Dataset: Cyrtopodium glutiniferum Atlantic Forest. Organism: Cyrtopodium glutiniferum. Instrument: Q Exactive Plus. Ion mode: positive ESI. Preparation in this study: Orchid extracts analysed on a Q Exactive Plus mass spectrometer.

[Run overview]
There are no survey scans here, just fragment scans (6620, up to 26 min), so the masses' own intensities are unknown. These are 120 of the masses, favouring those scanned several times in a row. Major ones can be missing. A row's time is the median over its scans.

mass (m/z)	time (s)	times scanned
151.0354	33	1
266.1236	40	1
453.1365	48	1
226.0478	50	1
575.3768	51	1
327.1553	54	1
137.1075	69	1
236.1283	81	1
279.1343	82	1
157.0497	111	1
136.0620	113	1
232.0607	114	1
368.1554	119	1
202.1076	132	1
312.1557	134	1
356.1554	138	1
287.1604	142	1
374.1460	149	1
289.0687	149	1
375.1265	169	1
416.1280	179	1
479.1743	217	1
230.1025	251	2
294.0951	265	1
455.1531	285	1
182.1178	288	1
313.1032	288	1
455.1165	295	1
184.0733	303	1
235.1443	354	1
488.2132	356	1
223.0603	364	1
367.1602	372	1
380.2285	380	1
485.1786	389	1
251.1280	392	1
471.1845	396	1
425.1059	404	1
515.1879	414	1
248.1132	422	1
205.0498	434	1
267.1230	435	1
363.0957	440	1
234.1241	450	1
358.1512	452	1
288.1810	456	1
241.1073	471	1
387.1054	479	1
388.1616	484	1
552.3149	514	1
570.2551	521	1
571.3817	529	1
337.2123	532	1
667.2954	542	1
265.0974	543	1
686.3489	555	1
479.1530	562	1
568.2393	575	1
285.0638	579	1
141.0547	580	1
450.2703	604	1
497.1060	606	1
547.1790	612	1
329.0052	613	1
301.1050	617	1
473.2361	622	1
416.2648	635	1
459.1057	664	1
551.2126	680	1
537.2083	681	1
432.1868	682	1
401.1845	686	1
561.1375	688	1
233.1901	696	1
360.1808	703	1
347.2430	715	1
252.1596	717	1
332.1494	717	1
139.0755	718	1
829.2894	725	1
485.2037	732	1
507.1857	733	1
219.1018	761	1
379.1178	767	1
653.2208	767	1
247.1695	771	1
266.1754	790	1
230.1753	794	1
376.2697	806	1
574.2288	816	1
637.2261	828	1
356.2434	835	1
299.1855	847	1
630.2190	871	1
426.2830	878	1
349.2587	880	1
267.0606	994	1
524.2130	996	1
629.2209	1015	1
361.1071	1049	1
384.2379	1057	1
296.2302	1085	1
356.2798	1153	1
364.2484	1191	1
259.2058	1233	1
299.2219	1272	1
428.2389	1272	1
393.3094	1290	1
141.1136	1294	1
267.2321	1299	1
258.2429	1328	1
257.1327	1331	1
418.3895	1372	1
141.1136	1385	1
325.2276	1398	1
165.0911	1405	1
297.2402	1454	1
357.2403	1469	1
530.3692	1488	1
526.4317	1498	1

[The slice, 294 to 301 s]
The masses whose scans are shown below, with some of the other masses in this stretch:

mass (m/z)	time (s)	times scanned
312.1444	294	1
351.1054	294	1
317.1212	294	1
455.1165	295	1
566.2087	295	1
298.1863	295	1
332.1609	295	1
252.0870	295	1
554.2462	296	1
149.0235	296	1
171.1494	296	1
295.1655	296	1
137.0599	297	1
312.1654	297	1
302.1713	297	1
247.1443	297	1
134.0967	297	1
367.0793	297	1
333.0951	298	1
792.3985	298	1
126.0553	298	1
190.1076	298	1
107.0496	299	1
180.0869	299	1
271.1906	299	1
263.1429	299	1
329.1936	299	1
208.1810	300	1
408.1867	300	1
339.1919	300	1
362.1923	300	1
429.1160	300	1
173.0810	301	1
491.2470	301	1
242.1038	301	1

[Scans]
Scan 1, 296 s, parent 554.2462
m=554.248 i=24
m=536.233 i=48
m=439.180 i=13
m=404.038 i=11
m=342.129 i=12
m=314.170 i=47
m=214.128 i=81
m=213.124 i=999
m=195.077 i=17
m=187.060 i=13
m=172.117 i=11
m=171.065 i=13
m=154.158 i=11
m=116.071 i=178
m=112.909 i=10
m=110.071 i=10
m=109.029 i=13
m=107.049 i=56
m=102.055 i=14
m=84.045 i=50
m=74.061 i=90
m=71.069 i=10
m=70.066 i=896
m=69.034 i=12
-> Fragments with one fitting formula: 116.071 C5H10NO2+, 107.049 C7H7O+, 74.061 C3H8NO+, 70.066 C4H8N+. Commonly read as 70.066 (proline immonium), though other structures fit.

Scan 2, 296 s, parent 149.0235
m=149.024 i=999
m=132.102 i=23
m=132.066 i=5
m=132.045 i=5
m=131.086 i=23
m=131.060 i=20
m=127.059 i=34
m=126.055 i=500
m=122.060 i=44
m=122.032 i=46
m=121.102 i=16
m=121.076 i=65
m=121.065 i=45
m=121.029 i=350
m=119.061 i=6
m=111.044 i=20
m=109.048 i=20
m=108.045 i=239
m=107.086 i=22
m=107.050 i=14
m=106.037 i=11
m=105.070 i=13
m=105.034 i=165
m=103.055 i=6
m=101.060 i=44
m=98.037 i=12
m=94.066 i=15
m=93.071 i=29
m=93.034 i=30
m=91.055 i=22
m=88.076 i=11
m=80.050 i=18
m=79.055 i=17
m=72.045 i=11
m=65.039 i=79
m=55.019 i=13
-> Ion formula probably C8H5O3+. This ion alone may not settle the call.

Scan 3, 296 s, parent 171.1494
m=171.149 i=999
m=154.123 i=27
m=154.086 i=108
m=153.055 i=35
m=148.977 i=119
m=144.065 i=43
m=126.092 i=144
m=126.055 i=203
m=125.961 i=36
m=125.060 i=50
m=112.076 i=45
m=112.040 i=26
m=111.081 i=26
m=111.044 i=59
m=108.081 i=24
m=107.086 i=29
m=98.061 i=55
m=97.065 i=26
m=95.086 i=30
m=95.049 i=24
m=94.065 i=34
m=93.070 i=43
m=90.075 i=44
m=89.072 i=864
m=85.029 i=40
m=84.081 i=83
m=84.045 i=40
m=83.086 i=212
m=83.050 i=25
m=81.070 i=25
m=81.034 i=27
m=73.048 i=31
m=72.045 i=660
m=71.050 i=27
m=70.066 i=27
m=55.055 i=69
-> C9H19N2O+; most likely C9H18N2O as [M+H]+. No structure assigned.
Fragment ions: m/z 171.149 C9H19N2O+ (precursor); m/z 126.092 C7H12NO+; m/z 112.076 C6H10NO+; m/z 98.061 C5H8NO+; m/z 93.070 C7H9+; m/z 89.072 C3H9N2O+; m/z 84.081 C5H10N+; m/z 84.045 C4H6NO+; m/z 83.086 C6H11+; m/z 72.045 C3H6NO+; m/z 55.055 C4H7+
Chance of each structure for C9H18N2O [M+H]+: 3-Cyclohexyl-1,1-dimethylurea, CN(C)C(=O)NC1CCCCC1 0.19; something else 0.81

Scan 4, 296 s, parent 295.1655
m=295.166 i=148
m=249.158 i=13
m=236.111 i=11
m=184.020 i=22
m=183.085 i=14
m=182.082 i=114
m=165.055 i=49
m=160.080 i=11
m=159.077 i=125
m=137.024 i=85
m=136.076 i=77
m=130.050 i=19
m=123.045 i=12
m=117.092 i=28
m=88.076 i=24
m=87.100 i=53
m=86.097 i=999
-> [M+H]+ of C15H22N2O4; probably H-Leu-Tyr-OH, CC(C)CC(N)C(=O)NC(Cc1ccc(O)cc1)C(=O)O or a near isomer. Likely class: Carboxylic acids and derivatives.
Fragment ions: m/z 295.166 C15H23N2O4+ (precursor); m/z 182.082 C9H12NO3+; m/z 165.055 C9H9O3+; m/z 159.077 C6H11N2O3+; m/z 137.024 C7H5O3+; m/z 136.076 C8H10NO+; m/z 86.097 C5H12N+
Chance of each structure for C15H22N2O4 [M+H]+: H-Leu-Tyr-OH, CC(C)CC(N)C(=O)NC(Cc1ccc(O)cc1)C(=O)O 0.32; Ile-Tyr, CCC(C)C(N)C(=O)NC(Cc1ccc(O)cc1)C(=O)O 0.11; something else 0.57

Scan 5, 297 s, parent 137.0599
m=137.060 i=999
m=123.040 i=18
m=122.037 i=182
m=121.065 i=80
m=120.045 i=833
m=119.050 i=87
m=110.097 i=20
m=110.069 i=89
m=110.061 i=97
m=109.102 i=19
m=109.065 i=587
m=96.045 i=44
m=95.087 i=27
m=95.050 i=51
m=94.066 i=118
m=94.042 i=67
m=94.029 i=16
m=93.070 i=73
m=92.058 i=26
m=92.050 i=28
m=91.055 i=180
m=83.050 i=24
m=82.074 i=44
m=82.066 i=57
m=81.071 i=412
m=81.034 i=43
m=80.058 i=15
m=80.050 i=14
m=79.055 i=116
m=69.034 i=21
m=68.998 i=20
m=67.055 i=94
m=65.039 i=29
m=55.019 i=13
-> Composition C8H9O2+; not identified further.
Fragment ions: m/z 137.060 C8H9O2+ (precursor); m/z 122.037 C7H6O2+•; m/z 119.050 C8H7O+; m/z 109.065 C7H9O+; m/z 95.050 C6H7O+; m/z 93.070 C7H9+; m/z 91.055 C7H7+; m/z 81.071 C6H9+; m/z 81.034 C5H5O+; m/z 79.055 C6H7+; m/z 67.055 C5H7+

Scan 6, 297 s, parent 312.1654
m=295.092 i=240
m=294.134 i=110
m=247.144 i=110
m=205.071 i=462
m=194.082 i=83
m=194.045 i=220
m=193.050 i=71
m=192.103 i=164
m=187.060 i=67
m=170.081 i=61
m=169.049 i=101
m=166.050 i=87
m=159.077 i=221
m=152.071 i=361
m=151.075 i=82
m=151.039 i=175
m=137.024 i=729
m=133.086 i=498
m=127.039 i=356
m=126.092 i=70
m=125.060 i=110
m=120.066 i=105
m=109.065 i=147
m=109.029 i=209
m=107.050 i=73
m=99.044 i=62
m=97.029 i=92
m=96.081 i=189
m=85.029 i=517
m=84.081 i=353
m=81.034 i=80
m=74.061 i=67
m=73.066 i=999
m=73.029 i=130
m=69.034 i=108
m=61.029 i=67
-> Composition C12H26NO8+; not identified further. This scan alone may not settle the call.
Fragment ions: m/z 194.082 C10H12NO3+; m/z 192.103 C11H14NO2+; m/z 170.081 C8H12NO3+; m/z 169.049 C8H9O4+; m/z 166.050 C8H8NO3+; m/z 152.071 C8H10NO2+; m/z 151.075 C9H11O2+; m/z 151.039 C8H7O3+; m/z 137.024 C7H5O3+; m/z 133.086 C6H13O3+; m/z 127.039 C6H7O3+; m/z 125.060 C7H9O2+; m/z 109.065 C7H9O+; m/z 109.029 C6H5O2+; m/z 107.050 C7H7O+; m/z 99.044 C5H7O2+; m/z 97.029 C5H5O2+; m/z 85.029 C4H5O2+; m/z 81.034 C5H5O+; m/z 73.066 C4H9O+; m/z 73.029 C3H5O2+; m/z 69.034 C4H5O+; m/z 61.029 C2H5O2+

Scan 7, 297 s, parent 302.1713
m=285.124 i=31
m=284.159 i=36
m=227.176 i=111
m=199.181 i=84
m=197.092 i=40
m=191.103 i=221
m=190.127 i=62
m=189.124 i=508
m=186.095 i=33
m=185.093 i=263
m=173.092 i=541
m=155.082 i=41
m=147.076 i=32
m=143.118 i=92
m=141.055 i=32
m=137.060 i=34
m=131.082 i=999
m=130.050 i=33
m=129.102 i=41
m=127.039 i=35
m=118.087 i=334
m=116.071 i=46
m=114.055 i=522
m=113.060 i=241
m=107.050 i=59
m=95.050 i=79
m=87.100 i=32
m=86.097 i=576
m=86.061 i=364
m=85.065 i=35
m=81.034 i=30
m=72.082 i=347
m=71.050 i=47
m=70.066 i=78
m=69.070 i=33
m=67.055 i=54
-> C13H24N3O5+; most likely C13H23N3O5 as [M+H]+. No structure assigned.
Fragment ions: m/z 227.176 C12H23N2O2+; m/z 199.181 C11H23N2O+; m/z 191.103 C7H15N2O4+; m/z 189.124 C8H17N2O3+; m/z 185.093 C8H13N2O3+; m/z 173.092 C7H13N2O3+; m/z 155.082 C7H11N2O2+; m/z 143.118 C7H15N2O+; m/z 131.082 C5H11N2O2+; m/z 129.102 C6H13N2O+; m/z 118.087 C5H12NO2+; m/z 116.071 C5H10NO2+; m/z 114.055 C5H8NO2+; m/z 113.060 C6H9O2+; m/z 107.050 C7H7O+; m/z 95.050 C6H7O+; m/z 86.097 C5H12N+; m/z 86.061 C4H8NO+; m/z 72.082 C4H10N+; m/z 71.050 C4H7O+; m/z 70.066 C4H8N+; m/z 67.055 C5H7+

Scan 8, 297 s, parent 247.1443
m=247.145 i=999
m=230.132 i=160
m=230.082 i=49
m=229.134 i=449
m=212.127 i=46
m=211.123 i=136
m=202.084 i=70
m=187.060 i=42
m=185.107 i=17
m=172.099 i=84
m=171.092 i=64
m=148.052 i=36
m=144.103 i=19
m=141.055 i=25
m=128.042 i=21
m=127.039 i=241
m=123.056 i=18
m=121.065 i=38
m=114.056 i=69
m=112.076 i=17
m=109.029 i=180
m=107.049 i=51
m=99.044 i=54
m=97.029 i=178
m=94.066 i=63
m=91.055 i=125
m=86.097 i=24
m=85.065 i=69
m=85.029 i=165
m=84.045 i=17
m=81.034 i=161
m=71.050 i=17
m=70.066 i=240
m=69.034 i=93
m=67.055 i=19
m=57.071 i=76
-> Ion formula probably C14H19N2O2+.
Fragment ions: m/z 247.145 C14H19N2O2+ (precursor); m/z 229.134 C14H17N2O+; m/z 211.123 C14H15N2+; m/z 172.099 C11H12N2+•; m/z 171.092 C11H11N2+; m/z 144.103 C7H14NO2+; m/z 123.056 C6H7N2O+; m/z 121.065 C8H9O+; m/z 114.056 C5H8NO2+; m/z 109.029 C6H5O2+; m/z 107.049 C7H7O+; m/z 99.044 C5H7O2+; m/z 97.029 C5H5O2+; m/z 94.066 C6H8N+; m/z 91.055 C7H7+; m/z 86.097 C5H12N+; m/z 85.065 C5H9O+; m/z 85.029 C4H5O2+; m/z 81.034 C5H5O+; m/z 70.066 C4H8N+; m/z 69.034 C4H5O+; m/z 67.055 C5H7+; m/z 57.071 C4H9+

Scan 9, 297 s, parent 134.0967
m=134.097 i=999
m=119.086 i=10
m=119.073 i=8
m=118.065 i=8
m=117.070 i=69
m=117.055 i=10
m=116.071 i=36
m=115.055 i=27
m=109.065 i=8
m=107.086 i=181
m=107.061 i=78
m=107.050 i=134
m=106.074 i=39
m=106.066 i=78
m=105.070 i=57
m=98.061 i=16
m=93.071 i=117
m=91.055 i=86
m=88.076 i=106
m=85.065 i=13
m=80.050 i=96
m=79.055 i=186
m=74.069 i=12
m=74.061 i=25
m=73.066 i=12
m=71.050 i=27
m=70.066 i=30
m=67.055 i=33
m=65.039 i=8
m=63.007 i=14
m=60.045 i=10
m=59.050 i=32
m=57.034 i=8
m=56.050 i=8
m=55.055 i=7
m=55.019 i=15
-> Composition C9H12N+; not identified further.
Fragment ions: m/z 134.097 C9H12N+ (precursor); m/z 118.065 C8H8N+; m/z 117.070 C9H9+; m/z 107.086 C8H11+; m/z 106.066 C7H8N+; m/z 105.070 C8H9+; m/z 93.071 C7H9+; m/z 91.055 C7H7+; m/z 80.050 C5H6N+; m/z 79.055 C6H7+; m/z 70.066 C4H8N+; m/z 67.055 C5H7+; m/z 65.039 C5H5+; m/z 56.050 C3H6N+

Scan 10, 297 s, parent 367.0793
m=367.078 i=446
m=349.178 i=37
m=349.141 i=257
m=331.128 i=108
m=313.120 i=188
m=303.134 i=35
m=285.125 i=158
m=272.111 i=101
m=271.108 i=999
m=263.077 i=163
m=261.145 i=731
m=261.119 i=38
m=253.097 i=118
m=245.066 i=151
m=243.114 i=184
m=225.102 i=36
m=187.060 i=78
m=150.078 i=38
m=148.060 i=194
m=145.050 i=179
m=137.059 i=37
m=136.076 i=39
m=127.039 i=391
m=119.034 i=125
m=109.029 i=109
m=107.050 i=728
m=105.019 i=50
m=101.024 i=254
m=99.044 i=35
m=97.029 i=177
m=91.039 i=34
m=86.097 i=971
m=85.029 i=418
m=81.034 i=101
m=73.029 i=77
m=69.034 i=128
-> Fragments with one fitting formula: 145.050 C6H9O4+, 127.039 C6H7O3+, 119.034 C4H7O4+, 109.029 C6H5O2+, 107.050 C7H7O+, 105.019 C3H5O4+, 101.024 C4H5O3+, 97.029 C5H5O2+, 86.097 C5H12N+, 85.029 C4H5O2+, 81.034 C5H5O+, 73.029 C3H5O2+, 69.034 C4H5O+. Commonly read as 86.097 (leucine or isoleucine immonium), though other structures fit.

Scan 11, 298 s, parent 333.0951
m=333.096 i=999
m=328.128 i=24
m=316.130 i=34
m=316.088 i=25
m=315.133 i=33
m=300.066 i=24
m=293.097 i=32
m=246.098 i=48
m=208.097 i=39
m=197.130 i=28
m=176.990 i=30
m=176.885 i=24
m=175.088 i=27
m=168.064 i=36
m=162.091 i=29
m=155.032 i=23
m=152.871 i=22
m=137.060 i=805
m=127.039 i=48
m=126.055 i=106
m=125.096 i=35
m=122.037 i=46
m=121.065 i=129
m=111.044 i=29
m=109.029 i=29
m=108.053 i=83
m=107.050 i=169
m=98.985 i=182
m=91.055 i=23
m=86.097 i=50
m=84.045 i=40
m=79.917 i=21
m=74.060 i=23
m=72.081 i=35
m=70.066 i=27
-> C12H22KO8+; most likely C12H22O8 as [M+K]+. No structure assigned. This ion alone may not settle the call.
Fragment ions: m/z 333.096 C12H22KO8+ (precursor); m/z 137.060 C8H9O2+; m/z 127.039 C6H7O3+; m/z 125.096 C8H13O+; m/z 121.065 C8H9O+; m/z 107.050 C7H7O+; m/z 98.985 C2H4KO2+

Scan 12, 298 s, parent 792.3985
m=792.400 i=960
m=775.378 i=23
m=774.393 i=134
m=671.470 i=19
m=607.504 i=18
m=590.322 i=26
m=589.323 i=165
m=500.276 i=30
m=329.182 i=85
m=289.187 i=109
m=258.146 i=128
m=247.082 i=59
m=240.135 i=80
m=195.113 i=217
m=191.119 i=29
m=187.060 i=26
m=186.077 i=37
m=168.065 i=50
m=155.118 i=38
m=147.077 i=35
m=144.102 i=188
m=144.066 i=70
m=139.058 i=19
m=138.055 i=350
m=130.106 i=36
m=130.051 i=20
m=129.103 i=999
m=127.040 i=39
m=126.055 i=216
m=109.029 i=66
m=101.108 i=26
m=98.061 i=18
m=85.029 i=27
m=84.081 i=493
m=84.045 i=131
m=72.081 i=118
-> Fragments with one fitting formula: 144.066 C6H10NO3+, 138.055 C7H8NO2+, 129.103 C6H13N2O+, 126.055 C6H8NO2+, 109.029 C6H5O2+, 84.081 C5H10N+, 84.045 C4H6NO+, 72.081 C4H10N+. Commonly read as 84.081 (lysine or pipecolate immonium), though other structures fit.

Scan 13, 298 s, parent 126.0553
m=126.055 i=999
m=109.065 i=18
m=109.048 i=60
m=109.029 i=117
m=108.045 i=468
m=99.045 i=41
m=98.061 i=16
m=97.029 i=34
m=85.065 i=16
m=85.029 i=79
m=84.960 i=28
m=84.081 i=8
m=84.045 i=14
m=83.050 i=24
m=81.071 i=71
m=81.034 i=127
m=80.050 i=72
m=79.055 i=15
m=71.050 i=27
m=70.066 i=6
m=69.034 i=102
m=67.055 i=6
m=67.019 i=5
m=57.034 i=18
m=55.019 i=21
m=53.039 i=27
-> Composition C6H8NO2+; not identified further.
Fragment ions: m/z 126.055 C6H8NO2+ (precursor); m/z 109.029 C6H5O2+; m/z 108.045 C6H6NO+; m/z 99.045 C5H7O2+; m/z 97.029 C5H5O2+; m/z 85.029 C4H5O2+; m/z 83.050 C5H7O+; m/z 81.034 C5H5O+; m/z 80.050 C5H6N+; m/z 71.050 C4H7O+; m/z 69.034 C4H5O+; m/z 55.019 C3H3O+; m/z 53.039 C4H5+

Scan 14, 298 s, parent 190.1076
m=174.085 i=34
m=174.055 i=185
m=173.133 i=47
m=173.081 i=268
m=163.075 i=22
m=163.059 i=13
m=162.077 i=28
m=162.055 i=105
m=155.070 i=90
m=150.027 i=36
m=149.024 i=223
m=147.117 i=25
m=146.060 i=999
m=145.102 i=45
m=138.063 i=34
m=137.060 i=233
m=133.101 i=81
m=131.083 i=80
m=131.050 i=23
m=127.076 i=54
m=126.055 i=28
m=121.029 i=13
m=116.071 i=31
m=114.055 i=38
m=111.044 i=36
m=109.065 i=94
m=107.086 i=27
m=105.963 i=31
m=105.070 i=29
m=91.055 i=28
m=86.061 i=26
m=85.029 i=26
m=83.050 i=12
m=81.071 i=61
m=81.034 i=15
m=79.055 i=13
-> C8H16NO4+; most likely C8H12O4 as [M+NH4]+. No structure assigned. Some main peaks are unassigned, so the spectrum may be mixed.

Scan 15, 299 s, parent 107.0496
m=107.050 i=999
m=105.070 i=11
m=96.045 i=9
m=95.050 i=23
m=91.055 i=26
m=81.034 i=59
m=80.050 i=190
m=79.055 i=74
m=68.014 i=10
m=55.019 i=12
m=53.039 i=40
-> Composition C7H7O+; not identified further.

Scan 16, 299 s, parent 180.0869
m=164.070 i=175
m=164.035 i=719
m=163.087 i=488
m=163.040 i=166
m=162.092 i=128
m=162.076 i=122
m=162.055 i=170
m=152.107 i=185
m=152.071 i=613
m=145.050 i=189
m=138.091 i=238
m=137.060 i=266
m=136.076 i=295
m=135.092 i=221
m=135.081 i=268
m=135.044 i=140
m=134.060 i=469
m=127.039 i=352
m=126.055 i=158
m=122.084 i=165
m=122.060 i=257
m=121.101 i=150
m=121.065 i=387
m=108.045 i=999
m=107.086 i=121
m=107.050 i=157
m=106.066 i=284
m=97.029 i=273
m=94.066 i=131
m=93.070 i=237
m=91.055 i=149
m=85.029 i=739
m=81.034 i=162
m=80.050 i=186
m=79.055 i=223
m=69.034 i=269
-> Ion formula probably C6H14NO5+. Some main peaks are unassigned, so the spectrum may be mixed.

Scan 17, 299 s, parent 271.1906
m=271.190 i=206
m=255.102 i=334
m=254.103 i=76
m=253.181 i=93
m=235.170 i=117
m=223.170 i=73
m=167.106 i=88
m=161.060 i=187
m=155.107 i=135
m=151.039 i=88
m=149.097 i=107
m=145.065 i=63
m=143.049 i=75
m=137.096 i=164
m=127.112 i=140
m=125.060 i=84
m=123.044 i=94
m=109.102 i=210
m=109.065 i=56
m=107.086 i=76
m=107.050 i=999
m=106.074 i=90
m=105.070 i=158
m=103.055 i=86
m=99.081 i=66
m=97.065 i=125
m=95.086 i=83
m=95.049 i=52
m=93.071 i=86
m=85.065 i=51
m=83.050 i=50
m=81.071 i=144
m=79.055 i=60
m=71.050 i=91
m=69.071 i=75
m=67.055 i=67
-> C15H27O4+; most likely C15H26O4 as [M+H]+. No structure assigned.
Fragment ions: m/z 271.190 C15H27O4+ (precursor); m/z 253.181 C15H25O3+; m/z 235.170 C15H23O2+; m/z 223.170 C14H23O2+; m/z 167.106 C10H15O2+; m/z 155.107 C9H15O2+; m/z 149.097 C10H13O+; m/z 145.065 C10H9O+; m/z 137.096 C9H13O+; m/z 127.112 C8H15O+; m/z 125.060 C7H9O2+; m/z 123.044 C7H7O2+; m/z 109.102 C8H13+; m/z 109.065 C7H9O+; m/z 107.086 C8H11+; m/z 107.050 C7H7O+; m/z 105.070 C8H9+; m/z 103.055 C8H7+; m/z 99.081 C6H11O+; m/z 97.065 C6H9O+; m/z 95.086 C7H11+; m/z 95.049 C6H7O+; m/z 93.071 C7H9+; m/z 85.065 C5H9O+; m/z 83.050 C5H7O+; m/z 81.071 C6H9+; m/z 79.055 C6H7+; m/z 71.050 C4H7O+; m/z 69.071 C5H9+; m/z 67.055 C5H7+

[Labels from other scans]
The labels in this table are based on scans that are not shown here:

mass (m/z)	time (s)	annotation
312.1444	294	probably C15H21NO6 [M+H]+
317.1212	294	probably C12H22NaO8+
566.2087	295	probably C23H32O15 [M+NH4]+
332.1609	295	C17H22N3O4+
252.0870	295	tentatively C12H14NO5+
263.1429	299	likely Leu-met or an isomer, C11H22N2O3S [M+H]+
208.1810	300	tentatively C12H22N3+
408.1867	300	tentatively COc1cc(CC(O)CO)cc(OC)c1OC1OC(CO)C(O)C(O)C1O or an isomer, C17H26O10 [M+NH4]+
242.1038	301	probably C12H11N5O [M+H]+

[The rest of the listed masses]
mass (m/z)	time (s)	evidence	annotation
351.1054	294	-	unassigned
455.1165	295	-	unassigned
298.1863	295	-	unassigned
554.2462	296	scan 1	unassigned
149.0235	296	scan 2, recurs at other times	tentatively C8H5O3+ (perhaps background, or a peak's tail)
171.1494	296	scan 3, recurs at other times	probably C9H18N2O [M+H]+ (perhaps background, or a peak's tail)
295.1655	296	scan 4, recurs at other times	likely H-Leu-Tyr-OH or an isomer, C15H22N2O4 [M+H]+ (perhaps background, or a peak's tail)
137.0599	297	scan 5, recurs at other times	C8H9O2+ (perhaps background, or a peak's tail)
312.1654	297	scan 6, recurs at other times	probably C12H26NO8+ (perhaps background, or a peak's tail)
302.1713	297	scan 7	probably C13H23N3O5 [M+H]+
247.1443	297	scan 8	tentatively C14H19N2O2+
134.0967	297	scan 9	C9H12N+
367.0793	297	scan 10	unassigned
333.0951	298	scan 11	probably C12H22O8 [M+K]+
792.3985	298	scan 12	unassigned
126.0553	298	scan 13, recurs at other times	C6H8NO2+ (perhaps background, or a peak's tail)
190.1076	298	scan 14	probably C8H12O4 [M+NH4]+ (the spectrum may be mixed)
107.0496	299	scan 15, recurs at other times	probably C7H7O+ (perhaps background, or a peak's tail)
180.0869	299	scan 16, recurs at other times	tentatively C6H14NO5+ (the spectrum may be mixed) (perhaps background, or a peak's tail)
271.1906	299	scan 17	probably C15H26O4 [M+H]+
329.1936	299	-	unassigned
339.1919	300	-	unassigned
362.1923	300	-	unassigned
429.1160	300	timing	probably [M+K]+ of the molecule that gives 408.1867 (tentatively COc1cc(CC(O)CO)cc(OC)c1OC1OC(CO)C(O)C(O)C1O or an isomer)
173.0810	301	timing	probably [M+H]+ of the molecule that gives 190.1076 (C8H12O4)
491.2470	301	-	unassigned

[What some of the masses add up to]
- At 298 s, 2 masses probably come from one molecule, C8H12O4: 190.1076 [M+NH4]+ and 173.0810 [M+H]+.
- At 300 s, 2 masses probably come from one molecule, tentatively COc1cc(CC(O)CO)cc(OC)c1OC1OC(CO)C(O)C(O)C1O or an isomer (C17H26O10): 408.1867 [M+NH4]+ and 429.1160 [M+K]+.